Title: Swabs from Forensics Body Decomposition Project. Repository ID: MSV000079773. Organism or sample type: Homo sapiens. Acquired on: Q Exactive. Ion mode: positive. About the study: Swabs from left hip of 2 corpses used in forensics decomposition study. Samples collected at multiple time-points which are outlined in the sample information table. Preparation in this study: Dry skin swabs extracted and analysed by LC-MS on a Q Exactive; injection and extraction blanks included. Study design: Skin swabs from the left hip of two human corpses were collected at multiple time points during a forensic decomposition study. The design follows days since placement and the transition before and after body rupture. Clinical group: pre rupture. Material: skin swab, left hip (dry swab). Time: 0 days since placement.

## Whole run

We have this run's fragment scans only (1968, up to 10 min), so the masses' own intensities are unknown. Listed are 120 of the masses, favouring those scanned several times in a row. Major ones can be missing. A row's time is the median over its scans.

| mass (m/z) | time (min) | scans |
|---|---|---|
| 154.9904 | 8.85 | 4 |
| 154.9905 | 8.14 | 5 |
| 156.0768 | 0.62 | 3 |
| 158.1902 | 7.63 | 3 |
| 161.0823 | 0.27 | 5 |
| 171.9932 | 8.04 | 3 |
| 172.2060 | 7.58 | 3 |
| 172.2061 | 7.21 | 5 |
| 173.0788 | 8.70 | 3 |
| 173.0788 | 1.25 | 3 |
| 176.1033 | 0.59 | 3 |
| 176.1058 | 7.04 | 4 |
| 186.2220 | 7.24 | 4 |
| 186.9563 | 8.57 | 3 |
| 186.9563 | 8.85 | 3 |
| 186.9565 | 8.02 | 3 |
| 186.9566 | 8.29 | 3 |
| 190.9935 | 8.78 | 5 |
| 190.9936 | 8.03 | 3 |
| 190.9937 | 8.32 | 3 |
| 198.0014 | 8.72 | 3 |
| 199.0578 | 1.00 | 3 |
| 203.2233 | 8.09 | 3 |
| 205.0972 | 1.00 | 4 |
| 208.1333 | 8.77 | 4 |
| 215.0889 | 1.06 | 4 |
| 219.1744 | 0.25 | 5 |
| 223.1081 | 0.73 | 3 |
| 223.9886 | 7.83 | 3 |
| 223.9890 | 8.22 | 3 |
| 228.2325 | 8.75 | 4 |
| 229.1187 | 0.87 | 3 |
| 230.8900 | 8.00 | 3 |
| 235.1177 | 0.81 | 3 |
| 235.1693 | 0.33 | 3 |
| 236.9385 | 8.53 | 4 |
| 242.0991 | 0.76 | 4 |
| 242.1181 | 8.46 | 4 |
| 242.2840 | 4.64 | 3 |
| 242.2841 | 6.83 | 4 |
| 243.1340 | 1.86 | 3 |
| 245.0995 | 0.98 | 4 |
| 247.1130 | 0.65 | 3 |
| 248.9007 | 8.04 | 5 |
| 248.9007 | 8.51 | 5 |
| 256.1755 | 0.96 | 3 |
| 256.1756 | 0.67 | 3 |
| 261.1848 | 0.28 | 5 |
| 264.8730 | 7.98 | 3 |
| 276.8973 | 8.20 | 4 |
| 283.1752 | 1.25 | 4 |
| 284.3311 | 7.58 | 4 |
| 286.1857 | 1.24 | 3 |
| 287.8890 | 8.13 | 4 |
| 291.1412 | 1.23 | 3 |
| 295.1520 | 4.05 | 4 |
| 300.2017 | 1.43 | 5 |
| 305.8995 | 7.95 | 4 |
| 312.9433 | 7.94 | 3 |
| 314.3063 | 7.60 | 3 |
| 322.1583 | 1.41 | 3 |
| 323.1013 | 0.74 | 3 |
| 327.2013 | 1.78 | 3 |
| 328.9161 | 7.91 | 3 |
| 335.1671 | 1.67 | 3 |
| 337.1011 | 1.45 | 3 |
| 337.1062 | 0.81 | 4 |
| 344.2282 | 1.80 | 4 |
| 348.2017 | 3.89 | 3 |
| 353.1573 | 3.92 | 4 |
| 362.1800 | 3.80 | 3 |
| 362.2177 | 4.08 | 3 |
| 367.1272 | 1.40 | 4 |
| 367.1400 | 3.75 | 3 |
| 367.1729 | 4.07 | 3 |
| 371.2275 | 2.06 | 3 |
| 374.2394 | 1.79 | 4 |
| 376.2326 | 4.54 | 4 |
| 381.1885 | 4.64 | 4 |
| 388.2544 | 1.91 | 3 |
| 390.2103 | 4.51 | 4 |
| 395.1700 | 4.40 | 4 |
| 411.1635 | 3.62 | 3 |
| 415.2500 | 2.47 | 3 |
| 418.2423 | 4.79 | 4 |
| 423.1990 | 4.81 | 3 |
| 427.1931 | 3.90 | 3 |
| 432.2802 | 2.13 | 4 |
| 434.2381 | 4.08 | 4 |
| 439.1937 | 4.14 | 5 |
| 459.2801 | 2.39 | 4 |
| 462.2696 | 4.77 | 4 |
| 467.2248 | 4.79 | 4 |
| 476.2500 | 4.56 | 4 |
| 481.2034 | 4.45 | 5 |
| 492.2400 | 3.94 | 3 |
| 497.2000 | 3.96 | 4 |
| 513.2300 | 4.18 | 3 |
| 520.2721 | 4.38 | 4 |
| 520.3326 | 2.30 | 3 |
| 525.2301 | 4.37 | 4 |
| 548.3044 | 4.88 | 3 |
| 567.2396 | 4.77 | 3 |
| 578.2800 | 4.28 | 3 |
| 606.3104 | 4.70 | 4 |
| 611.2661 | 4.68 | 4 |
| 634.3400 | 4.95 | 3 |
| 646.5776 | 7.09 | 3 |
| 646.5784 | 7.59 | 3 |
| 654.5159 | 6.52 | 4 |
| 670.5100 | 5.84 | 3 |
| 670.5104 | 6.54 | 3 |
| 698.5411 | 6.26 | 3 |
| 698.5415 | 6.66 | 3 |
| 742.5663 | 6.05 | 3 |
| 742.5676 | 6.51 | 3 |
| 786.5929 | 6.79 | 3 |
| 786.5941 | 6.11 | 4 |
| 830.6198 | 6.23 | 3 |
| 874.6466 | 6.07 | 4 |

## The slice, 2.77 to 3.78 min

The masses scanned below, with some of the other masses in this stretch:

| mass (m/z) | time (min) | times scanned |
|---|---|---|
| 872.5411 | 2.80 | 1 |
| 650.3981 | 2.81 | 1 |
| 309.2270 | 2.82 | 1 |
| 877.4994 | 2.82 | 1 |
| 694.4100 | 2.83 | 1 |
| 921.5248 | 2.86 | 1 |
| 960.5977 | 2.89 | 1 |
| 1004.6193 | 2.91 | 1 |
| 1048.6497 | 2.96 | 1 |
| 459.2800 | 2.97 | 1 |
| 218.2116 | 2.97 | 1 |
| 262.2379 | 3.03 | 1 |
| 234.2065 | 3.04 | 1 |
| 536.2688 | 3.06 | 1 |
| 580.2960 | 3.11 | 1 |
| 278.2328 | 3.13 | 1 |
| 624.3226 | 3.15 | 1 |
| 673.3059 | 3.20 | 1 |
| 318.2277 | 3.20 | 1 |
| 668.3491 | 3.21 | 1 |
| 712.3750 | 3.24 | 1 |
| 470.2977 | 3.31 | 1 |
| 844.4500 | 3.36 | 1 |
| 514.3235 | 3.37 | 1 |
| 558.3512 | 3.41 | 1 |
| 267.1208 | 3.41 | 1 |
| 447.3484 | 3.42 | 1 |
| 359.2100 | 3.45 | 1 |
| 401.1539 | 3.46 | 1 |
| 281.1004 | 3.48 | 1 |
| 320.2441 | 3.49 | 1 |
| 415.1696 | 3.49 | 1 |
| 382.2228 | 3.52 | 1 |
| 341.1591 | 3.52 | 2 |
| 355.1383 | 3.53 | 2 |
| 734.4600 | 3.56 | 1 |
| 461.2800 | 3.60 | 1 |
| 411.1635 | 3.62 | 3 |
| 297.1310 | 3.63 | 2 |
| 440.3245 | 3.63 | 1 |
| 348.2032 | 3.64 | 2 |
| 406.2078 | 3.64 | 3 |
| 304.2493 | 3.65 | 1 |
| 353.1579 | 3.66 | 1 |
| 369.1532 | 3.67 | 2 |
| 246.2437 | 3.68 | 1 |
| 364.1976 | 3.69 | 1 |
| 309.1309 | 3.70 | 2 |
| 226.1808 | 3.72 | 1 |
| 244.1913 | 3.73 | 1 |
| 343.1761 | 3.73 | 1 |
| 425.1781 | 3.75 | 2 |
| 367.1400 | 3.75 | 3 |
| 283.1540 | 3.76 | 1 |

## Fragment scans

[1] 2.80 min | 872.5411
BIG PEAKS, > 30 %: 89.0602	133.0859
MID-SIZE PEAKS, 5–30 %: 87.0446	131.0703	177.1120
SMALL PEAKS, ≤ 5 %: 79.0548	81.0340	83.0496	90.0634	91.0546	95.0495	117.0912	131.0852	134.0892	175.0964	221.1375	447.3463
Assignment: Likely OCCOCCOCCOCCOCCOCCOCCOCCOCCOCCOCCOCCOCCOCCOCCOCCOCCOCCOCCO (C38H78O20, [M+NH4]+). (p = 0.72). Class: Organooxygen compounds.
Chance of each structure for C38H78O20 [M+NH4]+: 0.72 OCCOCCOCCOCCOCCOCCOCCOCCOCCOCCOCCOCCOCCOCCOCCOCCOCCOCCOCCO; 0.28 other

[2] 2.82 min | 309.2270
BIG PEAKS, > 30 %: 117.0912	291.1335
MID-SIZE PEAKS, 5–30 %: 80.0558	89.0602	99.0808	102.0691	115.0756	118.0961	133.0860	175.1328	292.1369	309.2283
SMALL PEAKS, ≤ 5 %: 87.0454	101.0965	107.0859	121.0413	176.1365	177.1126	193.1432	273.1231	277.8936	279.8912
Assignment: Ion C15H33O6+, likely [M+H]+ of C15H32O6; structure open. (p = 0.98).
Chance of each structure for C15H32O6 [M+H]+: 0.09 OCCCOCCCOCCCOCCCOCCCO; 0.04 PPG (5), CC(O)COC(C)COC(C)COC(C)COC(C)CO; 0.87 other

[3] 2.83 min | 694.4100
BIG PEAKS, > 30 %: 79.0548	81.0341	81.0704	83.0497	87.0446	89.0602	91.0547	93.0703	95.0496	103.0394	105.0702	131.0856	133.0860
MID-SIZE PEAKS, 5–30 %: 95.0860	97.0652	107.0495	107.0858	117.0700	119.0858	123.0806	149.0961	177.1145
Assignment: Formula candidates: C37H61NO9P+ 0.18. Small ions: 89.0602 C4H9O2+, 87.0446 C4H7O2+, 83.0497 C5H7O+, 81.0341 C5H5O+, 79.0548 C6H7+. Commonly read as 89.0602 (polyethylene glycol unit), though other structures fit.

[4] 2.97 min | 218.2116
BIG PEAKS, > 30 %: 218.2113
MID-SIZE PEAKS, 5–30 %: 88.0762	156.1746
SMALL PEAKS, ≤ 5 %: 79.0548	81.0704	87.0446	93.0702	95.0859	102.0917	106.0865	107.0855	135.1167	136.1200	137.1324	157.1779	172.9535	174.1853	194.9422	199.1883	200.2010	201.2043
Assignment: The ion is C12H28NO2+. (p = 0.99) Class: Organonitrogen compounds.

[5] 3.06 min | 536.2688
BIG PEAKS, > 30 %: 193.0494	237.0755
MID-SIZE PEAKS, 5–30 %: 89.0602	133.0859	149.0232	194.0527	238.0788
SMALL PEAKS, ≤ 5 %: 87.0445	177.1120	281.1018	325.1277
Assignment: Ion C24H42NO12+, likely [M+NH4]+ of C24H38O12; structure open. (p = 0.99). Class: Benzene and substituted derivatives.
Chance of each structure for C24H38O12 [M+NH4]+: 0.49 O=C(OCCOCCOCCOCCO)c1ccc(C(=O)OCCOCCOCCOCCO)cc1; 0.11 O=C(OCCOCCOCCOCCO)c1ccccc1C(=O)OCCOCCOCCOCCO; 0.40 other

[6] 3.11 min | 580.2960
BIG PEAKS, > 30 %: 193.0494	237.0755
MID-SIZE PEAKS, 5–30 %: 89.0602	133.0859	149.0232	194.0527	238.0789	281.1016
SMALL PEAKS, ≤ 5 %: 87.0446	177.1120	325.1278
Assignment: Ion C26H46NO13+, likely [M+NH4]+ of C26H42O13; structure open. (p = 0.99) Class: Benzene and substituted derivatives.

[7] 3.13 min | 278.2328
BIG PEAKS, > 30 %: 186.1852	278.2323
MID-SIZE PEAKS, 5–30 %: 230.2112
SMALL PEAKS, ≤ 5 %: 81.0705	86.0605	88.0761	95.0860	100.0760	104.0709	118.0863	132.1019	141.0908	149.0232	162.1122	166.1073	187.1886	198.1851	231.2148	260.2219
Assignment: Ion C14H32NO4+, likely [M+H]+ of C14H31NO4; structure open. (p = 0.90). Class: Organonitrogen compounds.
Chance of each structure for C14H31NO4 [M+H]+: 0.18 CCCCCCCC[N+]([O-])(CCO)CCOCCO (in silico); 0.04 3-[2,3-dihydroxypropyl(octyl)amino]propane-1,2-diol, CCCCCCCCN(CC(O)CO)CC(O)CO; 0.78 other

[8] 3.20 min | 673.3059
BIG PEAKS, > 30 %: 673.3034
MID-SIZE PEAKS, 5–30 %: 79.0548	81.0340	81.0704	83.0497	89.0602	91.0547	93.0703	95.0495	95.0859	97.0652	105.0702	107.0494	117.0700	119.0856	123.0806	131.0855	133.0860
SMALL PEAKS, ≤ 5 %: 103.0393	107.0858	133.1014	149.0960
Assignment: Ion C30H50NaO15+, likely [M+Na]+ of C30H50O15; structure open. (p = 0.90) Class: Benzene and substituted derivatives. Another ion of the same compound would help confirm this.

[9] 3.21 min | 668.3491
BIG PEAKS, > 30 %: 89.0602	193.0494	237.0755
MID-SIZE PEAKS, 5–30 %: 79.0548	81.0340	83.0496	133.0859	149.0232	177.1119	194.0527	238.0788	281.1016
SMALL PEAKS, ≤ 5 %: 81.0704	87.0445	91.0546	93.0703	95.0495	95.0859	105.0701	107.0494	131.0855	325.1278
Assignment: Comes out with scan 8, and the two masses fit one molecule, C30H50O15, as [M+Na]+ there and [M+NH4]+ here. That would make the ion C30H54NO15+.

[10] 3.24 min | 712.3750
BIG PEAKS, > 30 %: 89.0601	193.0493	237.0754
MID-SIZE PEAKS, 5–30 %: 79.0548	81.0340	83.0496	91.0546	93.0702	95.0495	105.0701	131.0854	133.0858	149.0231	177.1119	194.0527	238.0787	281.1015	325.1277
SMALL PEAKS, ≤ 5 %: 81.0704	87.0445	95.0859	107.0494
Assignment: Ion C32H58NO16+, likely [M+NH4]+ of C32H54O16; structure open. (p = 0.94). Class: Benzene and substituted derivatives.
Chance of each structure for C32H54O16 [M+NH4]+: 0.09 O=C(OCCOCCOCCOCCOCCOCCO)c1ccccc1C(=O)OCCOCCOCCOCCOCCOCCO (in silico); 0.03 O=C(OCCOCCOCCOCCOCCOCCO)c1ccc(C(=O)OCCOCCOCCOCCOCCOCCO)cc1 (in silico); 0.88 other

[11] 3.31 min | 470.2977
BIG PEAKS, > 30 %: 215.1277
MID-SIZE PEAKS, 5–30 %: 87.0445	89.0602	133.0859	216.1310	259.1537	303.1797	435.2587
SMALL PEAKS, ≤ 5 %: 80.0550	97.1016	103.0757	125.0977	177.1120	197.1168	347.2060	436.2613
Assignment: Ion C21H44NO10+, likely [M+NH4]+ of C21H40O10; structure open. (p = 0.95).
Chance of each structure for C21H40O10 [M+NH4]+: 0.19 O=C(O)CCCCCCCC(=O)OCCOCCOCCOCCOCCOCCO (in silico); 0.81 other

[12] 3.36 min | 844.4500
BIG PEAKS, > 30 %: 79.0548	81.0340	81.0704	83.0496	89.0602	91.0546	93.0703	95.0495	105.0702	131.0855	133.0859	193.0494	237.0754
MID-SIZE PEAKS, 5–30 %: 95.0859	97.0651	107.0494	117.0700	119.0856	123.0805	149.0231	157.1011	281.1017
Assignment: Small ions: 131.0855 C10H11+, 89.0602 C4H9O2+, 83.0496 C5H7O+, 81.0340 C5H5O+, 79.0548 C6H7+. Commonly read as 89.0602 (polyethylene glycol unit), though other structures fit.

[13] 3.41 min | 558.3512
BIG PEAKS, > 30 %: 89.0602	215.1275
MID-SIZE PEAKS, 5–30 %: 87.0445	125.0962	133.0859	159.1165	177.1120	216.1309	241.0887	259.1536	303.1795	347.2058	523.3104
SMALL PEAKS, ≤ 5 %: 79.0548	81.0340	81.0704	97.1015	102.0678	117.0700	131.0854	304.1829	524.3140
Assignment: Ion C25H52NO12+, likely [M+NH4]+ of C25H48O12; structure open. (p = 0.96).
Chance of each structure for C25H48O12 [M+NH4]+: 0.13 O=C(O)CCCCCCCC(=O)OCCOCCOCCOCCOCCOCCOCCOCCO (in silico); 0.09 O=C(CCCCCCCC(=O)OCCOCCOCCOCCO)OCCOCCOCCOCCO (in silico); 0.78 other

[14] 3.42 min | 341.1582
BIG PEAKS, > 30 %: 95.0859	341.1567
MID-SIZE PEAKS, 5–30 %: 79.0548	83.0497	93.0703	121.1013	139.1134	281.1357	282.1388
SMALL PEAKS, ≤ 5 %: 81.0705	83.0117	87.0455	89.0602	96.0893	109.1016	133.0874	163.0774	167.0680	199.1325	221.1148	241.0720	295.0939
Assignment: Best ion formula, uncertain: C15H26NaO7+. This scan alone may not settle the call. (p = 0.67)

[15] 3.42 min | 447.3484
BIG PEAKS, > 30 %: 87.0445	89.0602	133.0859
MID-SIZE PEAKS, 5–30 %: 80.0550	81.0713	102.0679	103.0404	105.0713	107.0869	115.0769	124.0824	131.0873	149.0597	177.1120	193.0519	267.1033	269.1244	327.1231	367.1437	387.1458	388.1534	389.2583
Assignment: Small ions: 89.0602 C4H9O2+, 87.0445 C4H7O2+. Commonly read as 89.0602 (polyethylene glycol unit), though other structures fit.

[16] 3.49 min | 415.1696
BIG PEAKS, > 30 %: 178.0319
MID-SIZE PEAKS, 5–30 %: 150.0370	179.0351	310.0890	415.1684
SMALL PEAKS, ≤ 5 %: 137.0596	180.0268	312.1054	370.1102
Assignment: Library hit: Diltiazem; C22H26N2O4S; [M+H]+; COc1ccc(C2Sc3ccccc3N(CCN(C)C)C(=O)C2OC(C)=O)cc1. Belongs to Benzothiazepines.

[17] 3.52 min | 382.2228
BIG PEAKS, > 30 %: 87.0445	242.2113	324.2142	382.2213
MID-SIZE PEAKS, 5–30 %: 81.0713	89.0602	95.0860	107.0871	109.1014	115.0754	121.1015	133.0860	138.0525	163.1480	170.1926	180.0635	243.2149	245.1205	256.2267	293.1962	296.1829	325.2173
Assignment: Best ion formula, uncertain: C20H32NO6+. (p = 0.85)

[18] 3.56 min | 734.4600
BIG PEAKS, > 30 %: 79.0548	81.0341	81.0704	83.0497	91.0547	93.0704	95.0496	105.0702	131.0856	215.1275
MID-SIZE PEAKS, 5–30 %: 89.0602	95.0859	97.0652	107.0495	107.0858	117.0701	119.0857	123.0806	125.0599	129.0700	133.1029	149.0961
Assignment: Small ions: 131.0856 C10H11+, 91.0547 C7H7+, 83.0497 C5H7O+, 81.0341 C5H5O+, 79.0548 C6H7+. Commonly read as 91.0547 (benzyl or tropylium), though other structures fit.

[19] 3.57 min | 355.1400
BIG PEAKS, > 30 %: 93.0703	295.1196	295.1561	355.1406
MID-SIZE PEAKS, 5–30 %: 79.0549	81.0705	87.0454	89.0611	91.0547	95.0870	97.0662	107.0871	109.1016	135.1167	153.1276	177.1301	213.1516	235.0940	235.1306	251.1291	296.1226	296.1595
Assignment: Formula candidates: C18H19N4O4+ 0.16. Mass differences fit C2H4O2 to 295.1196. Small ions: 135.1167 C10H15+, 109.1016 C8H13+, 93.0703 C7H9+, 91.0547 C7H7+, 81.0705 C6H9+. Commonly read as 91.0547 (benzyl or tropylium), though other structures fit.

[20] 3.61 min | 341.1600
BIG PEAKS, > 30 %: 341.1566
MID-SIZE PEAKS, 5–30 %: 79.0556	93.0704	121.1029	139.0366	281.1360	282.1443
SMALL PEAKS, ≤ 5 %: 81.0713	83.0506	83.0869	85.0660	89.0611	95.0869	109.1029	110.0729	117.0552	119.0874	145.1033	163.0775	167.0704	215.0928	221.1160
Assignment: Small ions: 117.0552 C5H9O3+, 93.0704 C7H9+, 85.0660 C5H9O+.

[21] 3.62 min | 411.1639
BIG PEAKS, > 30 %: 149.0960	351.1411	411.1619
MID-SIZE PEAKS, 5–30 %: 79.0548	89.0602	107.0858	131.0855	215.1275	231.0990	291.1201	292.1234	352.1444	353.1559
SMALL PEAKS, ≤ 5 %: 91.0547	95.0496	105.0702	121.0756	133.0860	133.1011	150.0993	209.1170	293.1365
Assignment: Best ion formula, uncertain: C18H28NaO9+. (p = 0.59)

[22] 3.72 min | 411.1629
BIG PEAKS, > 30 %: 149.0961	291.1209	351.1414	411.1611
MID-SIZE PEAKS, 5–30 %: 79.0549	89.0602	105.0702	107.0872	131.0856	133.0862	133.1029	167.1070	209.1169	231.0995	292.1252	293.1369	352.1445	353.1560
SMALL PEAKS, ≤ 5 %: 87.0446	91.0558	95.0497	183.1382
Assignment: Ion C18H28NaO9+, likely [M+Na]+ of C18H28O9; structure open. (p = 0.94)

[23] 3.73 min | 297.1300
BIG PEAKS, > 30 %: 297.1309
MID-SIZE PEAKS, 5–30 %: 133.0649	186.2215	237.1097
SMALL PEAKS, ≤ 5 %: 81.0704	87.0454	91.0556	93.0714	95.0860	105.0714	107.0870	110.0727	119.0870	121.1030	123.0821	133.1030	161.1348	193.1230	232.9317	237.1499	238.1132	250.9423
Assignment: Best ion formula, uncertain: C13H22NaO6+. Another ion of the same compound would help confirm this. (p = 0.53)

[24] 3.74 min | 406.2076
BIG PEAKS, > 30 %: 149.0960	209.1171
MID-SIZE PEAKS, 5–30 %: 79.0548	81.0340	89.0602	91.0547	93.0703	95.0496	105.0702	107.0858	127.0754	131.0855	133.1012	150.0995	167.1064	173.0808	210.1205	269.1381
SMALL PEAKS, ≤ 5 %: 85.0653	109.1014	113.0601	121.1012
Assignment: Comes out with scan 22, and the two masses fit one molecule, C18H28O9, as [M+Na]+ there and [M+NH4]+ here. That would make the ion C18H32NO9+.

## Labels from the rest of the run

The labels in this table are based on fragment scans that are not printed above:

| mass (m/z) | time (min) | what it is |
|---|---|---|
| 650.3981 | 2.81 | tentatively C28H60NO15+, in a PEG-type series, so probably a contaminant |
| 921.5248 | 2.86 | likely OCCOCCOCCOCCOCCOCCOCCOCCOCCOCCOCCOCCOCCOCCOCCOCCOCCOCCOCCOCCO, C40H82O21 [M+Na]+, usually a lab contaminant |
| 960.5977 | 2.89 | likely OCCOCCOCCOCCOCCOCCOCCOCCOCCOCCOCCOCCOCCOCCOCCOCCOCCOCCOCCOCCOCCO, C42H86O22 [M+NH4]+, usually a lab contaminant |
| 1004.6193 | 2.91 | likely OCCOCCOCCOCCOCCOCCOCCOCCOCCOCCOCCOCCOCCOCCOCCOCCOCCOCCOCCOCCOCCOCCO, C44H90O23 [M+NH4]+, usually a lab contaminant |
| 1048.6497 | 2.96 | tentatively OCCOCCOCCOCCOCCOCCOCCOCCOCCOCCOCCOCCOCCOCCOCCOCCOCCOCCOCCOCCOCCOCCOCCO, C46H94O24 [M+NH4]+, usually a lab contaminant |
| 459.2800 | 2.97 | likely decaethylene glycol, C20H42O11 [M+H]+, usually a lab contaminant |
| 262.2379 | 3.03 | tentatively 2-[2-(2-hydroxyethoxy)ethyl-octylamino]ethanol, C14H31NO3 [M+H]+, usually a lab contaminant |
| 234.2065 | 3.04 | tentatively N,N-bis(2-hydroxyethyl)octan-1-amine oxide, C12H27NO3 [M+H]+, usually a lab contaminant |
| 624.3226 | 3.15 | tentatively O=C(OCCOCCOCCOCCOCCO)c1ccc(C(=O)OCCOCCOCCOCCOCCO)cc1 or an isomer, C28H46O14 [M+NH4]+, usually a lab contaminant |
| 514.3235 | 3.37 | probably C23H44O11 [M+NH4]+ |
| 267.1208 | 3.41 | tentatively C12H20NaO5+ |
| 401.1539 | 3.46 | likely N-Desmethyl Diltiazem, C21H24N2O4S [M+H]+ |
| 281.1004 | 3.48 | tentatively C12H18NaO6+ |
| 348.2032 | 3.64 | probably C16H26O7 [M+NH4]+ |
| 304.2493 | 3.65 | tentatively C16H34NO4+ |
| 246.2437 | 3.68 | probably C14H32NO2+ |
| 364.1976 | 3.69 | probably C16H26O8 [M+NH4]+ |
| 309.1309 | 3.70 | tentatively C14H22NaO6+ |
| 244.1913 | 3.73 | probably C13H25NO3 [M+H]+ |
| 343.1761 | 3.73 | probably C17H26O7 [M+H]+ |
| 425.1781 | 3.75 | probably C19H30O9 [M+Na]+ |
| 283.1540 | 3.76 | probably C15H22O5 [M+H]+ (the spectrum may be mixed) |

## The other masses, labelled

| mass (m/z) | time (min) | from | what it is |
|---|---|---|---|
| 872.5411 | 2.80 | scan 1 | likely OCCOCCOCCOCCOCCOCCOCCOCCOCCOCCOCCOCCOCCOCCOCCOCCOCCOCCOCCO, C38H78O20 [M+NH4]+, usually a lab contaminant |
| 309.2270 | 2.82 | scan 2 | probably C15H32O6 [M+H]+ |
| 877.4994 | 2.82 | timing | probably [M+Na]+ of the molecule that gives 872.5411 (C38H78O20), usually a lab contaminant |
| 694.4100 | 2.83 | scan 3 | unknown |
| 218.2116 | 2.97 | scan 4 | C12H28NO2+ |
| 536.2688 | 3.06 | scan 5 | probably C24H38O12 [M+NH4]+, in a PEG-type series, so probably a contaminant |
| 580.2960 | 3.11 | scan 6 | probably C26H42O13 [M+NH4]+, in a PEG-type series, so probably a contaminant |
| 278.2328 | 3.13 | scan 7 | probably C14H31NO4 [M+H]+ |
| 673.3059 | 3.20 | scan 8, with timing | probably [M+Na]+ of the molecule that gives 668.3491 (C30H50O15), in a PEG-type series, so probably a contaminant |
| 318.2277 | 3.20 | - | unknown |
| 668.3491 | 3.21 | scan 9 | probably C30H50O15 [M+NH4]+, in a PEG-type series, so probably a contaminant |
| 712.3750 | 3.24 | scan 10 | probably C32H54O16 [M+NH4]+, in a PEG-type series, so probably a contaminant |
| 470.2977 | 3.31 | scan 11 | probably C21H40O10 [M+NH4]+ |
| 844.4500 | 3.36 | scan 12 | unknown |
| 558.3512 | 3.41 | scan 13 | probably C25H48O12 [M+NH4]+ |
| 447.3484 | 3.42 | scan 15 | unknown |
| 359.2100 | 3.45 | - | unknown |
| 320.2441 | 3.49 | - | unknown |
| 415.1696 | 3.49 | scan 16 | putatively Diltiazem, C22H26N2O4S [M+H]+ |
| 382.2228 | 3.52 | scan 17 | tentatively C20H32NO6+ |
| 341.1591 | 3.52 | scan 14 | tentatively C15H26NaO7+ |
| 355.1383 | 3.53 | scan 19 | unknown |
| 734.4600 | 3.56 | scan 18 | unknown |
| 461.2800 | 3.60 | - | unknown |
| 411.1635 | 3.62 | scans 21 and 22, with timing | probably [M+Na]+ of the molecule that gives 406.2078 (C18H28O9) |
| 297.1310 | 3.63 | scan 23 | tentatively C13H22NaO6+ |
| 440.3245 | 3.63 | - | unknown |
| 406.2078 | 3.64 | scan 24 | probably C18H28O9 [M+NH4]+ |
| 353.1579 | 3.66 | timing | probably [M+Na]+ of the molecule that gives 348.2032 (C16H26O7) |
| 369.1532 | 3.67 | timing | probably [M+Na]+ of the molecule that gives 364.1976 (C16H26O8) |
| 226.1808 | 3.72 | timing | probably [M+H-H2O]+ of the molecule that gives 244.1913 (C13H25NO3) |
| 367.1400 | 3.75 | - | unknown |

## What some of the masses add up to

- At 2.80 min, 2 masses probably come from one molecule, likely OCCOCCOCCOCCOCCOCCOCCOCCOCCOCCOCCOCCOCCOCCOCCOCCOCCOCCOCCO (C38H78O20), usually a lab contaminant: 872.5411 [M+NH4]+ and 877.4994 [M+Na]+.
- At 3.21 min, 2 masses probably come from one molecule, C30H50O15, in a PEG-type series, so probably a contaminant: 668.3491 [M+NH4]+ and 673.3059 [M+Na]+.
- At 3.64 min, 2 masses probably come from one molecule, C16H26O7: 348.2032 [M+NH4]+ and 353.1579 [M+Na]+.
- At 3.64 min, 2 masses probably come from one molecule, C18H28O9: 406.2078 [M+NH4]+ and 411.1635 [M+Na]+.
- At 3.69 min, 2 masses probably come from one molecule, C16H26O8: 364.1976 [M+NH4]+ and 369.1532 [M+Na]+.
- At 3.73 min, 2 masses probably come from one molecule, C13H25NO3: 244.1913 [M+H]+ and 226.1808 [M+H-H2O]+.